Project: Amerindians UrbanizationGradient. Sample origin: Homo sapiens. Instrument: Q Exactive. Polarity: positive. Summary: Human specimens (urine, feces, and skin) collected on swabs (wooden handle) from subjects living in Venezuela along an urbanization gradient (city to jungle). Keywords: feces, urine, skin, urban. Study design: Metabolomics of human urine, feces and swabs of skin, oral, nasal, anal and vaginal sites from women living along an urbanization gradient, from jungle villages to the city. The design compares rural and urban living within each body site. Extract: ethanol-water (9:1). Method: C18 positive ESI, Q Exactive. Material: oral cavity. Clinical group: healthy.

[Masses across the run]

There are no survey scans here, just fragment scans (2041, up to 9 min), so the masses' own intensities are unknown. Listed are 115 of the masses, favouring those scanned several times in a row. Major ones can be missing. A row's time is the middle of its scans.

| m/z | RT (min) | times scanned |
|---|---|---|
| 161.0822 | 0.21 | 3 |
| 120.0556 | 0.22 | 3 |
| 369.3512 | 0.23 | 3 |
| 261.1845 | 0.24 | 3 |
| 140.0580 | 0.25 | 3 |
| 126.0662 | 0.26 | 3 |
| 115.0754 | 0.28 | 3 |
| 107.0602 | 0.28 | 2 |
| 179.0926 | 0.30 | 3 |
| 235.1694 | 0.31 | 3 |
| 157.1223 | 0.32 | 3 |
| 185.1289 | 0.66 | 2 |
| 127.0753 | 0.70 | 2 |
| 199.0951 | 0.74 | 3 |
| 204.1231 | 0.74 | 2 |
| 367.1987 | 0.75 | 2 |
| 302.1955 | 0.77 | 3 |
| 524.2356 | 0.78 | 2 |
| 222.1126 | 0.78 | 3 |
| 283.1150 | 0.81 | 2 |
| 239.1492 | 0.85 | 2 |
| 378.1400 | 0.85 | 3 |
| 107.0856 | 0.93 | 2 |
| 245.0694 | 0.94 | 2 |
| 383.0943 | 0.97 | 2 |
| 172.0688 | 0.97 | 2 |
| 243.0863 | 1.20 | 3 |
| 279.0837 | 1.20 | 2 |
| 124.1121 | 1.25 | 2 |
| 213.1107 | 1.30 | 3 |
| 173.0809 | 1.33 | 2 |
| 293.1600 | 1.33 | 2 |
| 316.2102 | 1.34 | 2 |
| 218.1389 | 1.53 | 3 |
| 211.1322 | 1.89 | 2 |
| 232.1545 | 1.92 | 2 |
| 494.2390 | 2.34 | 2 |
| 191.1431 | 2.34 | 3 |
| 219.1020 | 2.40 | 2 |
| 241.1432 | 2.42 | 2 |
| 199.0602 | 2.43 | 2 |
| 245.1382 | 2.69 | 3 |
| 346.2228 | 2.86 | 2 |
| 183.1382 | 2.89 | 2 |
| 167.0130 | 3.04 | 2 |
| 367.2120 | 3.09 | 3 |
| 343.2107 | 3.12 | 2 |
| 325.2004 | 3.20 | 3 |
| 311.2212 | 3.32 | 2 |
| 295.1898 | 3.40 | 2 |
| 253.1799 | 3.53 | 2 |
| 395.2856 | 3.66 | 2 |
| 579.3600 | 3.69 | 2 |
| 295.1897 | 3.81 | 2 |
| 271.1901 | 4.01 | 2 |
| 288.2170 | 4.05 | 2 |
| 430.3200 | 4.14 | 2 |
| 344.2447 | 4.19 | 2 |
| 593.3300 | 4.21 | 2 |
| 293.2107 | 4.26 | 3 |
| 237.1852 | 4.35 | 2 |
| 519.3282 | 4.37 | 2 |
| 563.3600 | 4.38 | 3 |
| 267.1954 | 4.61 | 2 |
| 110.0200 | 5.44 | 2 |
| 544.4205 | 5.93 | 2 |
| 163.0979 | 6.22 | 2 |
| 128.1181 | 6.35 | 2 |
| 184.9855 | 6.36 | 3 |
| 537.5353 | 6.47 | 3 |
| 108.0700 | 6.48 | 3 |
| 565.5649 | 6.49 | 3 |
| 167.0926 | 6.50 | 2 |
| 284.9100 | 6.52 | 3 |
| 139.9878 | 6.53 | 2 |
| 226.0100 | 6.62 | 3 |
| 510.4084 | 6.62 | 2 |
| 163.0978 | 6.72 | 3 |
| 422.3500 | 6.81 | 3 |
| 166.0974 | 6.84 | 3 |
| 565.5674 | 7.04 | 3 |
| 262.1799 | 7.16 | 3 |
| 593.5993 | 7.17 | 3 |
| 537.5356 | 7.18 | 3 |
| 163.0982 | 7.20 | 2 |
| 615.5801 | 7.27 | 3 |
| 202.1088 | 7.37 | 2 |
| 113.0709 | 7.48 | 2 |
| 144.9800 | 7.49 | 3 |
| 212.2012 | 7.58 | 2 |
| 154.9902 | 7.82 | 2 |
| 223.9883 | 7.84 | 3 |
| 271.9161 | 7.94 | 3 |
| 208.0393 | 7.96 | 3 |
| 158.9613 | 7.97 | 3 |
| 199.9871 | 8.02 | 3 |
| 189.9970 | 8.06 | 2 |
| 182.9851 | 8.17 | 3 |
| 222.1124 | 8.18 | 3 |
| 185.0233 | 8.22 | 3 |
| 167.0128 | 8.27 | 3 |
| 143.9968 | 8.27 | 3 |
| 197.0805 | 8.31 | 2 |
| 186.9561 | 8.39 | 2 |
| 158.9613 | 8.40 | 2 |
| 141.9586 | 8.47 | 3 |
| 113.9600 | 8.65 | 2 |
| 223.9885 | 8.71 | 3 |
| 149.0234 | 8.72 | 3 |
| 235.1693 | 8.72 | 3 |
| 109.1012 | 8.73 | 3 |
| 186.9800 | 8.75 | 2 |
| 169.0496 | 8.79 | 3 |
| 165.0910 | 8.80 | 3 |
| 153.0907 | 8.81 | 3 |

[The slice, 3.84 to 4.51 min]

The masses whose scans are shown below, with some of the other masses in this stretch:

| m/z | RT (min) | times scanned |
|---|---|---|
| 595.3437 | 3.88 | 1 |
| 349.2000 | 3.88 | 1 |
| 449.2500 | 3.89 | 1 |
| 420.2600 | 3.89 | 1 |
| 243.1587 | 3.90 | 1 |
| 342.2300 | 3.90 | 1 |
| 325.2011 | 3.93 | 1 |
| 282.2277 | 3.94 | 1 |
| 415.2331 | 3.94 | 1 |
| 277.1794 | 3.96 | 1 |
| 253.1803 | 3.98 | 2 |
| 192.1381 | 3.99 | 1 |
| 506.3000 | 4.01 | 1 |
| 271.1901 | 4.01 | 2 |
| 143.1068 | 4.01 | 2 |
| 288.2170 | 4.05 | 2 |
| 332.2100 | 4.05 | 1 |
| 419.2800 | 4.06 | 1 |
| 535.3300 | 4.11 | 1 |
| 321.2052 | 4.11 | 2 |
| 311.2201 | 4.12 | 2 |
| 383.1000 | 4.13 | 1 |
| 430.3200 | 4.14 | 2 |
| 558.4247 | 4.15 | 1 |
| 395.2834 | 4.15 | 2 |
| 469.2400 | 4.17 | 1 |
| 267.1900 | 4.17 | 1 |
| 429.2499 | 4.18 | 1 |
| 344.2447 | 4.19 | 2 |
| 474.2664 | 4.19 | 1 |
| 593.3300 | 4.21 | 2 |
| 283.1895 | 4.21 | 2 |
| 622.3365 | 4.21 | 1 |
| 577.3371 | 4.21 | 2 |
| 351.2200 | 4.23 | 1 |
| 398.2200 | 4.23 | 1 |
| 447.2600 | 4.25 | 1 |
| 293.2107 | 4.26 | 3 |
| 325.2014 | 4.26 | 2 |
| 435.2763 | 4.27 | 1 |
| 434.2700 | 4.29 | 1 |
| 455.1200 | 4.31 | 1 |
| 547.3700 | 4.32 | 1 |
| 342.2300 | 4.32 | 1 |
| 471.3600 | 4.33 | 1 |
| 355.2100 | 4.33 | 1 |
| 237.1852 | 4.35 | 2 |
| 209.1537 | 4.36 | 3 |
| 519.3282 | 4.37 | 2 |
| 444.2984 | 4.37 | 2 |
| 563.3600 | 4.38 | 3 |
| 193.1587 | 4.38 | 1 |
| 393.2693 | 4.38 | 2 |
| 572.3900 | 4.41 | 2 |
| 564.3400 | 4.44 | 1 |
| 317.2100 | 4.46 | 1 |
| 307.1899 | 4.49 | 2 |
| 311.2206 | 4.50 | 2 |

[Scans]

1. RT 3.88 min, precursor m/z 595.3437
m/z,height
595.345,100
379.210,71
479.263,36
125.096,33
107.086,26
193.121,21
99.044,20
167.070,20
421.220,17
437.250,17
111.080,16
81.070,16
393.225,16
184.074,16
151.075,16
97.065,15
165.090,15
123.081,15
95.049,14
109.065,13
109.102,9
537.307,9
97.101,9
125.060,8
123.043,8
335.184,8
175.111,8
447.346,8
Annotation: Best ion formula, uncertain: C30H52NaO10+. This scan alone may not settle the call.
Fragment ions: 81.070: C6H9+; 95.049: C6H7O+; 97.065: C6H9O+; 97.101: C7H13+; 99.044: C5H7O2+; 107.086: C8H11+; 109.065: C7H9O+; 109.102: C8H13+; 111.080: C7H11O+; 123.043: C5H8NaO2+; 125.060: C7H9O2+; 151.075: C9H11O2+; 167.070: C9H11O3+; 175.111: C12H15O+; 193.121: C10H18NaO2+; 393.225: C20H34NaO6+; 421.220: C21H34NaO7+; 437.250: C22H38NaO7+; 479.263: C24H40NaO8+; 595.345: C30H52NaO10+ precursor

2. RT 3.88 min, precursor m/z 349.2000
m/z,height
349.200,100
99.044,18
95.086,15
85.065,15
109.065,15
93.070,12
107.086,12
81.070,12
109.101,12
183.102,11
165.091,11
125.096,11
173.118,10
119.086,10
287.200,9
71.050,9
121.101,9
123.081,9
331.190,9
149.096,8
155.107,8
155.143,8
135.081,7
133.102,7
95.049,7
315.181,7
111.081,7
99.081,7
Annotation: The ion is C20H29O5+. This scan alone may not settle the call.
Fragment ions: 71.050: C4H7O+; 81.070: C6H9+; 85.065: C5H9O+; 93.070: C7H9+; 95.049: C6H7O+; 95.086: C7H11+; 99.044: C5H7O2+; 99.081: C6H11O+; 107.086: C8H11+; 109.065: C7H9O+; 109.101: C8H13+; 111.081: C7H11O+; 119.086: C9H11+; 149.096: C10H13O+; 155.107: C9H15O2+; 155.143: C10H19O+; 165.091: C10H13O2+; 173.118: C9H17O3+; 183.102: C10H15O3+; 287.200: C19H27O2+; 331.190: C20H27O4+; 349.200: C20H29O5+ precursor

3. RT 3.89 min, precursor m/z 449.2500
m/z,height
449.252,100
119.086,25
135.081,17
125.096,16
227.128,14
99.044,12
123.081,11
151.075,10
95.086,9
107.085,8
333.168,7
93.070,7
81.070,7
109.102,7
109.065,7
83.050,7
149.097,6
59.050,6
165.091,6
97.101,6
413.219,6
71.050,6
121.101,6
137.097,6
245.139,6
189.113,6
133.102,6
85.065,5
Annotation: Formula candidates: C20H37N2O9+ 0.24. Fragments with one fitting formula: 149.097 C10H13O+, 137.097 C9H13O+, 119.086 C9H11+, 109.102 C8H13+, 107.085 C8H11+, 99.044 C5H7O2+, 97.101 C7H13+, 95.086 C7H11+, 93.070 C7H9+, 85.065 C5H9O+, 83.050 C5H7O+, 81.070 C6H9+, 71.050 C4H7O+, 59.050 C3H7O+.

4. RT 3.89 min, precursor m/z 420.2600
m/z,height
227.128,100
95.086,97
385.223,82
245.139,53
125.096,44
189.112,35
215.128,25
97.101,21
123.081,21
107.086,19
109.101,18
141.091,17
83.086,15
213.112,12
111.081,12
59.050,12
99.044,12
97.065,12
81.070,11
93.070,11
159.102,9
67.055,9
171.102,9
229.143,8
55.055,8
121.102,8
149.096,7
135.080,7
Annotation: Best ion formula, uncertain: C20H38NO8+.
Fragment ions: 55.055: C4H7+; 59.050: C3H7O+; 67.055: C5H7+; 81.070: C6H9+; 83.086: C6H11+; 93.070: C7H9+; 95.086: C7H11+; 97.065: C6H9O+; 97.101: C7H13+; 99.044: C5H7O2+; 107.086: C8H11+; 109.101: C8H13+; 111.081: C7H11O+; 141.091: C8H13O2+; 149.096: C10H13O+; 159.102: C8H15O3+; 171.102: C9H15O3+; 189.112: C9H17O4+; 213.112: C11H17O4+; 215.128: C11H19O4+; 227.128: C12H19O4+; 229.143: C12H21O4+; 245.139: C12H21O5+; 385.223: C20H33O7+

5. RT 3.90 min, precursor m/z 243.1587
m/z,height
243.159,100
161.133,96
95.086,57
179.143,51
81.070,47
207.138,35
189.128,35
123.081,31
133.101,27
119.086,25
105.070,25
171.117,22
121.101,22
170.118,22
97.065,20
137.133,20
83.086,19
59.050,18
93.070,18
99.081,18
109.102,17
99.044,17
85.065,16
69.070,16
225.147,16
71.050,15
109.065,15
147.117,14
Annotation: C13H23O4+; most likely C13H22O4 as [M+H]+. No structure assigned. Likely class: Fatty Acyls.
Fragment ions: 59.050: C3H7O+; 69.070: C5H9+; 71.050: C4H7O+; 81.070: C6H9+; 83.086: C6H11+; 85.065: C5H9O+; 93.070: C7H9+; 95.086: C7H11+; 97.065: C6H9O+; 99.044: C5H7O2+; 99.081: C6H11O+; 105.070: C8H9+; 109.065: C7H9O+; 109.102: C8H13+; 119.086: C9H11+; 137.133: C10H17+; 147.117: C11H15+; 161.133: C12H17+; 171.117: C13H15+; 179.143: C12H19O+; 189.128: C13H17O+; 207.138: C13H19O2+; 243.159: C13H23O4+ precursor

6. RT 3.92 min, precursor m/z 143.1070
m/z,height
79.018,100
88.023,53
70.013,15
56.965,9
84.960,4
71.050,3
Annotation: Best ion formula, uncertain: C8H15O2+. Another ion of the same compound would help confirm this. Much of the strong signal is not assigned to this ion.

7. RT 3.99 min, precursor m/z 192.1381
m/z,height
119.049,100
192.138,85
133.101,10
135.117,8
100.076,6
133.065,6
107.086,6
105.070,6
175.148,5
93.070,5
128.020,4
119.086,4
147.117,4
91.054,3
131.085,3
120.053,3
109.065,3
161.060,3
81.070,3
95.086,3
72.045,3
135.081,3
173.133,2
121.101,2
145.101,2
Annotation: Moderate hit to DEET, CCN(CC)C(=O)c1cccc(C)c1; C12H17NO as [M+H]+. The formula is firmer than the structure. (Benzene and substituted derivatives).
Fragment ions: 72.045: C3H6NO+; 91.054: C7H7+; 100.076: C5H10NO+; 105.070: C8H9+; 109.065: C7H9O+; 119.049: C8H7O+; 133.065: C9H9O+; 192.138: C12H18NO+ precursor

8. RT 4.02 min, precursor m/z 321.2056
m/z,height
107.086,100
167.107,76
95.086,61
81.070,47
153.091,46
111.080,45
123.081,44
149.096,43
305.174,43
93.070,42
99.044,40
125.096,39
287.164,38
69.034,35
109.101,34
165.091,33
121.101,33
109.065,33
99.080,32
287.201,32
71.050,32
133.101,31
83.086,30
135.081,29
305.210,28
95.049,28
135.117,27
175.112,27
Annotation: C19H29O4+; most likely C19H28O4 as [M+H]+. No structure assigned.
Fragment ions: 69.034: C4H5O+; 71.050: C4H7O+; 81.070: C6H9+; 83.086: C6H11+; 93.070: C7H9+; 95.049: C6H7O+; 95.086: C7H11+; 99.044: C5H7O2+; 99.080: C6H11O+; 107.086: C8H11+; 109.065: C7H9O+; 109.101: C8H13+; 111.080: C7H11O+; 135.117: C10H15+; 149.096: C10H13O+; 153.091: C9H13O2+; 165.091: C10H13O2+; 167.107: C10H15O2+; 175.112: C12H15O+; 287.164: C18H23O3+; 305.174: C18H25O4+

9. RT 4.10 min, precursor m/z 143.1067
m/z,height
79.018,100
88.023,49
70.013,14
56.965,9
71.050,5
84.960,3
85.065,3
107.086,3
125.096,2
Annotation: C8H15O2+; most likely C8H14O2 as [M+H]+. No structure assigned. Much of the strong signal is not assigned to this ion.

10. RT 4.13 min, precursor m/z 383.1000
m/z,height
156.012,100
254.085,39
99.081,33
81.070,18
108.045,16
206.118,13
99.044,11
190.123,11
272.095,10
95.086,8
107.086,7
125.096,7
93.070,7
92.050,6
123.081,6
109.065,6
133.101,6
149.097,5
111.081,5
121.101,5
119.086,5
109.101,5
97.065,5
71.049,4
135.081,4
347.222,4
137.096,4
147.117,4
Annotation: Fragments with one fitting formula: 149.097 C10H13O+, 111.081 C7H11O+, 109.065 C7H9O+, 107.086 C8H11+, 95.086 C7H11+, 93.070 C7H9+, 92.050 C6H6N+, 81.070 C6H9+.

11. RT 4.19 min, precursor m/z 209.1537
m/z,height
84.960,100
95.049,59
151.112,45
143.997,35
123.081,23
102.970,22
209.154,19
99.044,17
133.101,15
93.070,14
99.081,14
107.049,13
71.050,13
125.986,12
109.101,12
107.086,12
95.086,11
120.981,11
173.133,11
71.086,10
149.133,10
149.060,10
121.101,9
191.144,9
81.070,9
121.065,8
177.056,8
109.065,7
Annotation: C13H21O2+; most likely C13H20O2 as [M+H]+. No structure assigned.
Fragment ions: 71.050: C4H7O+; 71.086: C5H11+; 81.070: C6H9+; 93.070: C7H9+; 95.049: C6H7O+; 95.086: C7H11+; 99.044: C5H7O2+; 99.081: C6H11O+; 107.049: C7H7O+; 107.086: C8H11+; 109.065: C7H9O+; 109.101: C8H13+; 121.065: C8H9O+; 149.133: C11H17+; 151.112: C10H15O+; 173.133: C13H17+; 191.144: C13H19O+; 209.154: C13H21O2+ precursor

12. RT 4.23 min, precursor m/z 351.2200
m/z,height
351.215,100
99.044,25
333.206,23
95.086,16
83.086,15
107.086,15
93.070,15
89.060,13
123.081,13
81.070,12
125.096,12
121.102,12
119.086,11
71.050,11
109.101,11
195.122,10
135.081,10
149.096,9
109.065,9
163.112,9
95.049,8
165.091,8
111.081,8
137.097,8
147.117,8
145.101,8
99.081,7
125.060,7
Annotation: Fragments with one fitting formula: 163.112 C11H15O+, 149.096 C10H13O+, 147.117 C11H15+, 145.101 C11H13+, 137.097 C9H13O+, 119.086 C9H11+, 111.081 C7H11O+, 109.101 C8H13+, 107.086 C8H11+, 95.086 C7H11+, 95.049 C6H7O+, 93.070 C7H9+, 89.060 C4H9O2+, 83.086 C6H11+, 81.070 C6H9+, 71.050 C4H7O+. Often a marker: 89.060 (polyethylene glycol unit); isomers are possible.

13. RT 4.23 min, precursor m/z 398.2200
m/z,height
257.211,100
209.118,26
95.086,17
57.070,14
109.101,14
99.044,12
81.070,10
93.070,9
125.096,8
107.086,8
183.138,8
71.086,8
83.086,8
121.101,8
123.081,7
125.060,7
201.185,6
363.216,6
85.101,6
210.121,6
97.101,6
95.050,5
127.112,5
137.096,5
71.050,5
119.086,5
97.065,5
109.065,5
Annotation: Formula candidates: C17H36NO7S+ 0.13. Fragments with one fitting formula: 109.101 C8H13+, 107.086 C8H11+, 97.101 C7H13+, 95.086 C7H11+, 95.050 C6H7O+, 93.070 C7H9+, 85.101 C6H13+, 83.086 C6H11+, 81.070 C6H9+, 71.086 C5H11+, 57.070 C4H9+.

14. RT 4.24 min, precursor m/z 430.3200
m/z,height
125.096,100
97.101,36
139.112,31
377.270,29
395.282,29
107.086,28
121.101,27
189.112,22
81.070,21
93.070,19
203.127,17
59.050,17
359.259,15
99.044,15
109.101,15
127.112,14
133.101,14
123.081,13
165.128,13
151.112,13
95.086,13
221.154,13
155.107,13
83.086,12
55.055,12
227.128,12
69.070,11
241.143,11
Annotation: Precursor loses H2O + NH3 to 395.282. Fragments with one fitting formula: 165.128 C11H17O+, 155.107 C9H15O2+, 109.101 C8H13+, 107.086 C8H11+, 99.044 C5H7O2+, 97.101 C7H13+, 95.086 C7H11+, 93.070 C7H9+, 83.086 C6H11+, 81.070 C6H9+, 69.070 C5H9+, 59.050 C3H7O+, 55.055 C4H7+.

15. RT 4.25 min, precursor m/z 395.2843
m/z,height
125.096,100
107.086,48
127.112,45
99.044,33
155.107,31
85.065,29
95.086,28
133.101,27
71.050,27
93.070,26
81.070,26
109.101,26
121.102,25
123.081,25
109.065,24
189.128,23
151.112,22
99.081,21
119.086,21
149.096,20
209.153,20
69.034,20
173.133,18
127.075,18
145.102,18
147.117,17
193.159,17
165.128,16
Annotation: Formula candidates: C20H43O5S+ 0.17. Fragments with one fitting formula: 173.133 C13H17+, 165.128 C11H17O+, 149.096 C10H13O+, 147.117 C11H15+, 145.102 C11H13+, 127.112 C8H15O+, 119.086 C9H11+, 109.101 C8H13+, 107.086 C8H11+, 95.086 C7H11+, 93.070 C7H9+, 85.065 C5H9O+, 81.070 C6H9+, 71.050 C4H7O+, 69.034 C4H5O+.

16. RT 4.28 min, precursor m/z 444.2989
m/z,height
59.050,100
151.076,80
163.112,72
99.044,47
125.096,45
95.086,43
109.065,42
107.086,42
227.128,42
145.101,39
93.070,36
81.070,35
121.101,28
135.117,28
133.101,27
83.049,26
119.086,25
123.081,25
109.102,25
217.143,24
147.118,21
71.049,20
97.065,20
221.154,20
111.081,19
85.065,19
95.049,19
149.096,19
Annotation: Fragments with one fitting formula: 149.096 C10H13O+, 147.118 C11H15+, 145.101 C11H13+, 135.117 C10H15+, 119.086 C9H11+, 109.102 C8H13+, 109.065 C7H9O+, 107.086 C8H11+, 99.044 C5H7O2+, 95.086 C7H11+, 93.070 C7H9+, 85.065 C5H9O+, 83.049 C5H7O+, 81.070 C6H9+, 71.049 C4H7O+, 59.050 C3H7O+.

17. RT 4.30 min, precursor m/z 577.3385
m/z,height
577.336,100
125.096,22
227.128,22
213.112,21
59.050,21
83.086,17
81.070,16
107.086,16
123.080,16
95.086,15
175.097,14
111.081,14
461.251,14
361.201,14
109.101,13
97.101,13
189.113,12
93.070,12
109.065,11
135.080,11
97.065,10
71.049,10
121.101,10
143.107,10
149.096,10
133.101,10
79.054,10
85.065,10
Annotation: Best ion formula, uncertain: C30H50NaO9+.
Fragment ions: 59.050: C3H7O+; 71.049: C4H7O+; 79.054: C6H7+; 81.070: C6H9+; 83.086: C6H11+; 85.065: C5H9O+; 93.070: C7H9+; 95.086: C7H11+; 97.065: C6H9O+; 97.101: C7H13+; 107.086: C8H11+; 109.065: C7H9O+; 109.101: C8H13+; 111.081: C7H11O+; 143.107: C8H15O2+; 149.096: C10H13O+; 175.097: C8H15O4+; 189.113: C9H17O4+; 213.112: C11H17O4+; 227.128: C12H19O4+; 361.201: C21H29O5+; 461.251: C24H38NaO7+; 577.336: C30H50NaO9+ precursor

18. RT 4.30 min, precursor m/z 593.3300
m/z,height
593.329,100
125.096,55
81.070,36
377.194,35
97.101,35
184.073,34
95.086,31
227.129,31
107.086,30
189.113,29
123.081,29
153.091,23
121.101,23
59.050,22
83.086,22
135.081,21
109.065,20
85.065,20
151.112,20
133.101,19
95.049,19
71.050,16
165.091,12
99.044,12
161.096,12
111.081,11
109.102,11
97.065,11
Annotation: Formula candidates: C30H50NaO10+ 0.19. Fragments with one fitting formula: 111.081 C7H11O+, 109.102 C8H13+, 109.065 C7H9O+, 107.086 C8H11+, 97.101 C7H13+, 95.086 C7H11+, 95.049 C6H7O+, 85.065 C5H9O+, 83.086 C6H11+, 81.070 C6H9+, 71.050 C4H7O+, 59.050 C3H7O+.

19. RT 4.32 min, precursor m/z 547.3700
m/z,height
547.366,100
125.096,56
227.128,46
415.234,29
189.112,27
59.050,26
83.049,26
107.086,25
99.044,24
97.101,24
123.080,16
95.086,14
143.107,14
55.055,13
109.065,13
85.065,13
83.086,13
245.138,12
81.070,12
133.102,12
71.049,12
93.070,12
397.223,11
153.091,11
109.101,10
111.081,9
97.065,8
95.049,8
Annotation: Fragments with one fitting formula: 109.101 C8H13+, 107.086 C8H11+, 97.101 C7H13+, 95.086 C7H11+, 93.070 C7H9+, 83.086 C6H11+, 83.049 C5H7O+, 81.070 C6H9+, 71.049 C4H7O+, 59.050 C3H7O+, 55.055 C4H7+.

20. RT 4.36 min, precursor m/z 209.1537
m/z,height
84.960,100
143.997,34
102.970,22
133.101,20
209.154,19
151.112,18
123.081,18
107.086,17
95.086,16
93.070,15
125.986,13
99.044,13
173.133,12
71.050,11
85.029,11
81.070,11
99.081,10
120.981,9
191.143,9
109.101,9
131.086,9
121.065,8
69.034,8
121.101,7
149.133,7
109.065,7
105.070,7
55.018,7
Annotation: C13H21O2+; most likely C13H20O2 as [M+H]+. No structure assigned.

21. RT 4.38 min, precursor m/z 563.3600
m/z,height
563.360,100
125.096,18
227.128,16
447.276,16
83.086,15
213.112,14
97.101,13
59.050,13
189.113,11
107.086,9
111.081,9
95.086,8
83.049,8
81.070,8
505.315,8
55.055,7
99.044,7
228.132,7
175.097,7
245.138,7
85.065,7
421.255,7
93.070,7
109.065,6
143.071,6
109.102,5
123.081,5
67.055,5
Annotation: Formula candidates: C32H51O8+ 0.41. Fragments with one fitting formula: 143.071 C7H11O3+, 109.102 C8H13+, 109.065 C7H9O+, 107.086 C8H11+, 97.101 C7H13+, 95.086 C7H11+, 93.070 C7H9+, 83.086 C6H11+, 83.049 C5H7O+, 81.070 C6H9+, 67.055 C5H7+, 59.050 C3H7O+, 55.055 C4H7+.

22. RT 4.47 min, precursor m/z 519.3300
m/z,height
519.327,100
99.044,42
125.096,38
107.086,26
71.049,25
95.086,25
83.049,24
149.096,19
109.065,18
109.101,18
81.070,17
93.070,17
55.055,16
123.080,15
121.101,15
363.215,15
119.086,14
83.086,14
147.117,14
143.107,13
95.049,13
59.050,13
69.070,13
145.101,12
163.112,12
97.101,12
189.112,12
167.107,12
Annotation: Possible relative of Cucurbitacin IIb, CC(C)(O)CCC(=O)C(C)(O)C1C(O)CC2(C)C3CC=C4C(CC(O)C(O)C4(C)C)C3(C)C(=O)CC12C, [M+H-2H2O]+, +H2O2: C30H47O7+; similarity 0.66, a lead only. Formula candidates: C30H47O7+ 0.44. Fragments with one fitting formula: 147.117 C11H15+, 145.101 C11H13+, 143.107 C8H15O2+, 119.086 C9H11+, 109.101 C8H13+, 107.086 C8H11+, 97.101 C7H13+, 95.086 C7H11+, 93.070 C7H9+, 83.086 C6H11+, 83.049 C5H7O+, 81.070 C6H9+, 71.049 C4H7O+, 69.070 C5H9+, 59.050 C3H7O+, 55.055 C4H7+.

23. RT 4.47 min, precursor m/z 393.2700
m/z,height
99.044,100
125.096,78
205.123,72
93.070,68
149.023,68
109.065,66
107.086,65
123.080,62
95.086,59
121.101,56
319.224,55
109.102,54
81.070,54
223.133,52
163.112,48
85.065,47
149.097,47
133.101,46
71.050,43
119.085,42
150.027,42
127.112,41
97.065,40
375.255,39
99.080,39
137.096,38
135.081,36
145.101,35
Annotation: Formula candidates: C17H37N4O6+ 0.14. Fragments with one fitting formula: 163.112 C11H15O+, 149.097 C10H13O+, 145.101 C11H13+, 119.085 C9H11+, 109.102 C8H13+, 109.065 C7H9O+, 107.086 C8H11+, 95.086 C7H11+, 93.070 C7H9+, 85.065 C5H9O+, 81.070 C6H9+, 71.050 C4H7O+.

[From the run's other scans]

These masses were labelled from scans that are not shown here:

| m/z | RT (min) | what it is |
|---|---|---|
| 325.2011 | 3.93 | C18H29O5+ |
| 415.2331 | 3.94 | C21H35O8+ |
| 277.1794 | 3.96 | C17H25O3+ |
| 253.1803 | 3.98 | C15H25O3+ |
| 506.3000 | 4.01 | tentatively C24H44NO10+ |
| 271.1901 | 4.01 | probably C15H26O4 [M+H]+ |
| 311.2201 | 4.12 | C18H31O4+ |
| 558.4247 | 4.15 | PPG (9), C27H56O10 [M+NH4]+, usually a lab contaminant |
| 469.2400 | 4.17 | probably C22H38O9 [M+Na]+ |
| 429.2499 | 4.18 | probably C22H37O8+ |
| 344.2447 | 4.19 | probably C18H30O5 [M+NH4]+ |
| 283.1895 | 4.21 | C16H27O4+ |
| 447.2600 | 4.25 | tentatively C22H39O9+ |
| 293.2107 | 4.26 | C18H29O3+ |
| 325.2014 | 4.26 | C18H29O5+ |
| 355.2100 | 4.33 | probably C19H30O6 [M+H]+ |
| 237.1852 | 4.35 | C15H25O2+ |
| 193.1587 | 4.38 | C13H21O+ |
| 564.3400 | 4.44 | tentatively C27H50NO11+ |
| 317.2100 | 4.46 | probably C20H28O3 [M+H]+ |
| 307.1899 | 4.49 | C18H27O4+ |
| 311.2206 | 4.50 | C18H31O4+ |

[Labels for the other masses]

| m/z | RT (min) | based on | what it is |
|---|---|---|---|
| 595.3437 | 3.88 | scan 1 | tentatively C30H52NaO10+ |
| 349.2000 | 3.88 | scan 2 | probably C20H29O5+ |
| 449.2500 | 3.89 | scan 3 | not assigned |
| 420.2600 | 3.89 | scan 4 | tentatively C20H38NO8+ |
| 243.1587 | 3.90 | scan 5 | probably C13H22O4 [M+H]+ |
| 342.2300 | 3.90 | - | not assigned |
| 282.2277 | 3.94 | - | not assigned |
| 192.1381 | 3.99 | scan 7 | tentatively DEET or an isomer, C12H17NO [M+H]+ |
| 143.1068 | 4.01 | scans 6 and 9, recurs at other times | probably C8H14O2 [M+H]+ (the spectrum may be mixed) (perhaps background, or a peak's tail) |
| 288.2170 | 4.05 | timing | probably [M+NH4]+ of the molecule that gives 271.1901 (C15H26O4) |
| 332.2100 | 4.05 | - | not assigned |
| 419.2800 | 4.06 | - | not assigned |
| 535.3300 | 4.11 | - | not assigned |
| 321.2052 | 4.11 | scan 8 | probably C19H28O4 [M+H]+ |
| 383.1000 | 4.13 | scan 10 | not assigned |
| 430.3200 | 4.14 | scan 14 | not assigned |
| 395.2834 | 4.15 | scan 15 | not assigned |
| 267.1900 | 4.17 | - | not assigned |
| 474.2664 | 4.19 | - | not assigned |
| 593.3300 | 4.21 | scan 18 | not assigned |
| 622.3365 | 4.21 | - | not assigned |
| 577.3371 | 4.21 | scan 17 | tentatively C30H50NaO9+ |
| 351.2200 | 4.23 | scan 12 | not assigned |
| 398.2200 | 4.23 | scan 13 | not assigned |
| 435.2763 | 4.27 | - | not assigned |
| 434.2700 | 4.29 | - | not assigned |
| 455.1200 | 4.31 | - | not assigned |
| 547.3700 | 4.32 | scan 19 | not assigned |
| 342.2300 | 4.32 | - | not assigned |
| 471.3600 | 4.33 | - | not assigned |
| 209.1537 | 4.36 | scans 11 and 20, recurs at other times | probably C13H20O2 [M+H]+ (perhaps background, or a peak's tail) |
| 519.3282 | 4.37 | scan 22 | not assigned |
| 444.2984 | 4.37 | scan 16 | not assigned |
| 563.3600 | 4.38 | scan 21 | not assigned |
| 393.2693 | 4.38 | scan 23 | not assigned |
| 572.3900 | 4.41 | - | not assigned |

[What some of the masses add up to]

- At 4.01 min, 2 masses probably come from one molecule, C15H26O4: 271.1901 [M+H]+ and 288.2170 [M+NH4]+.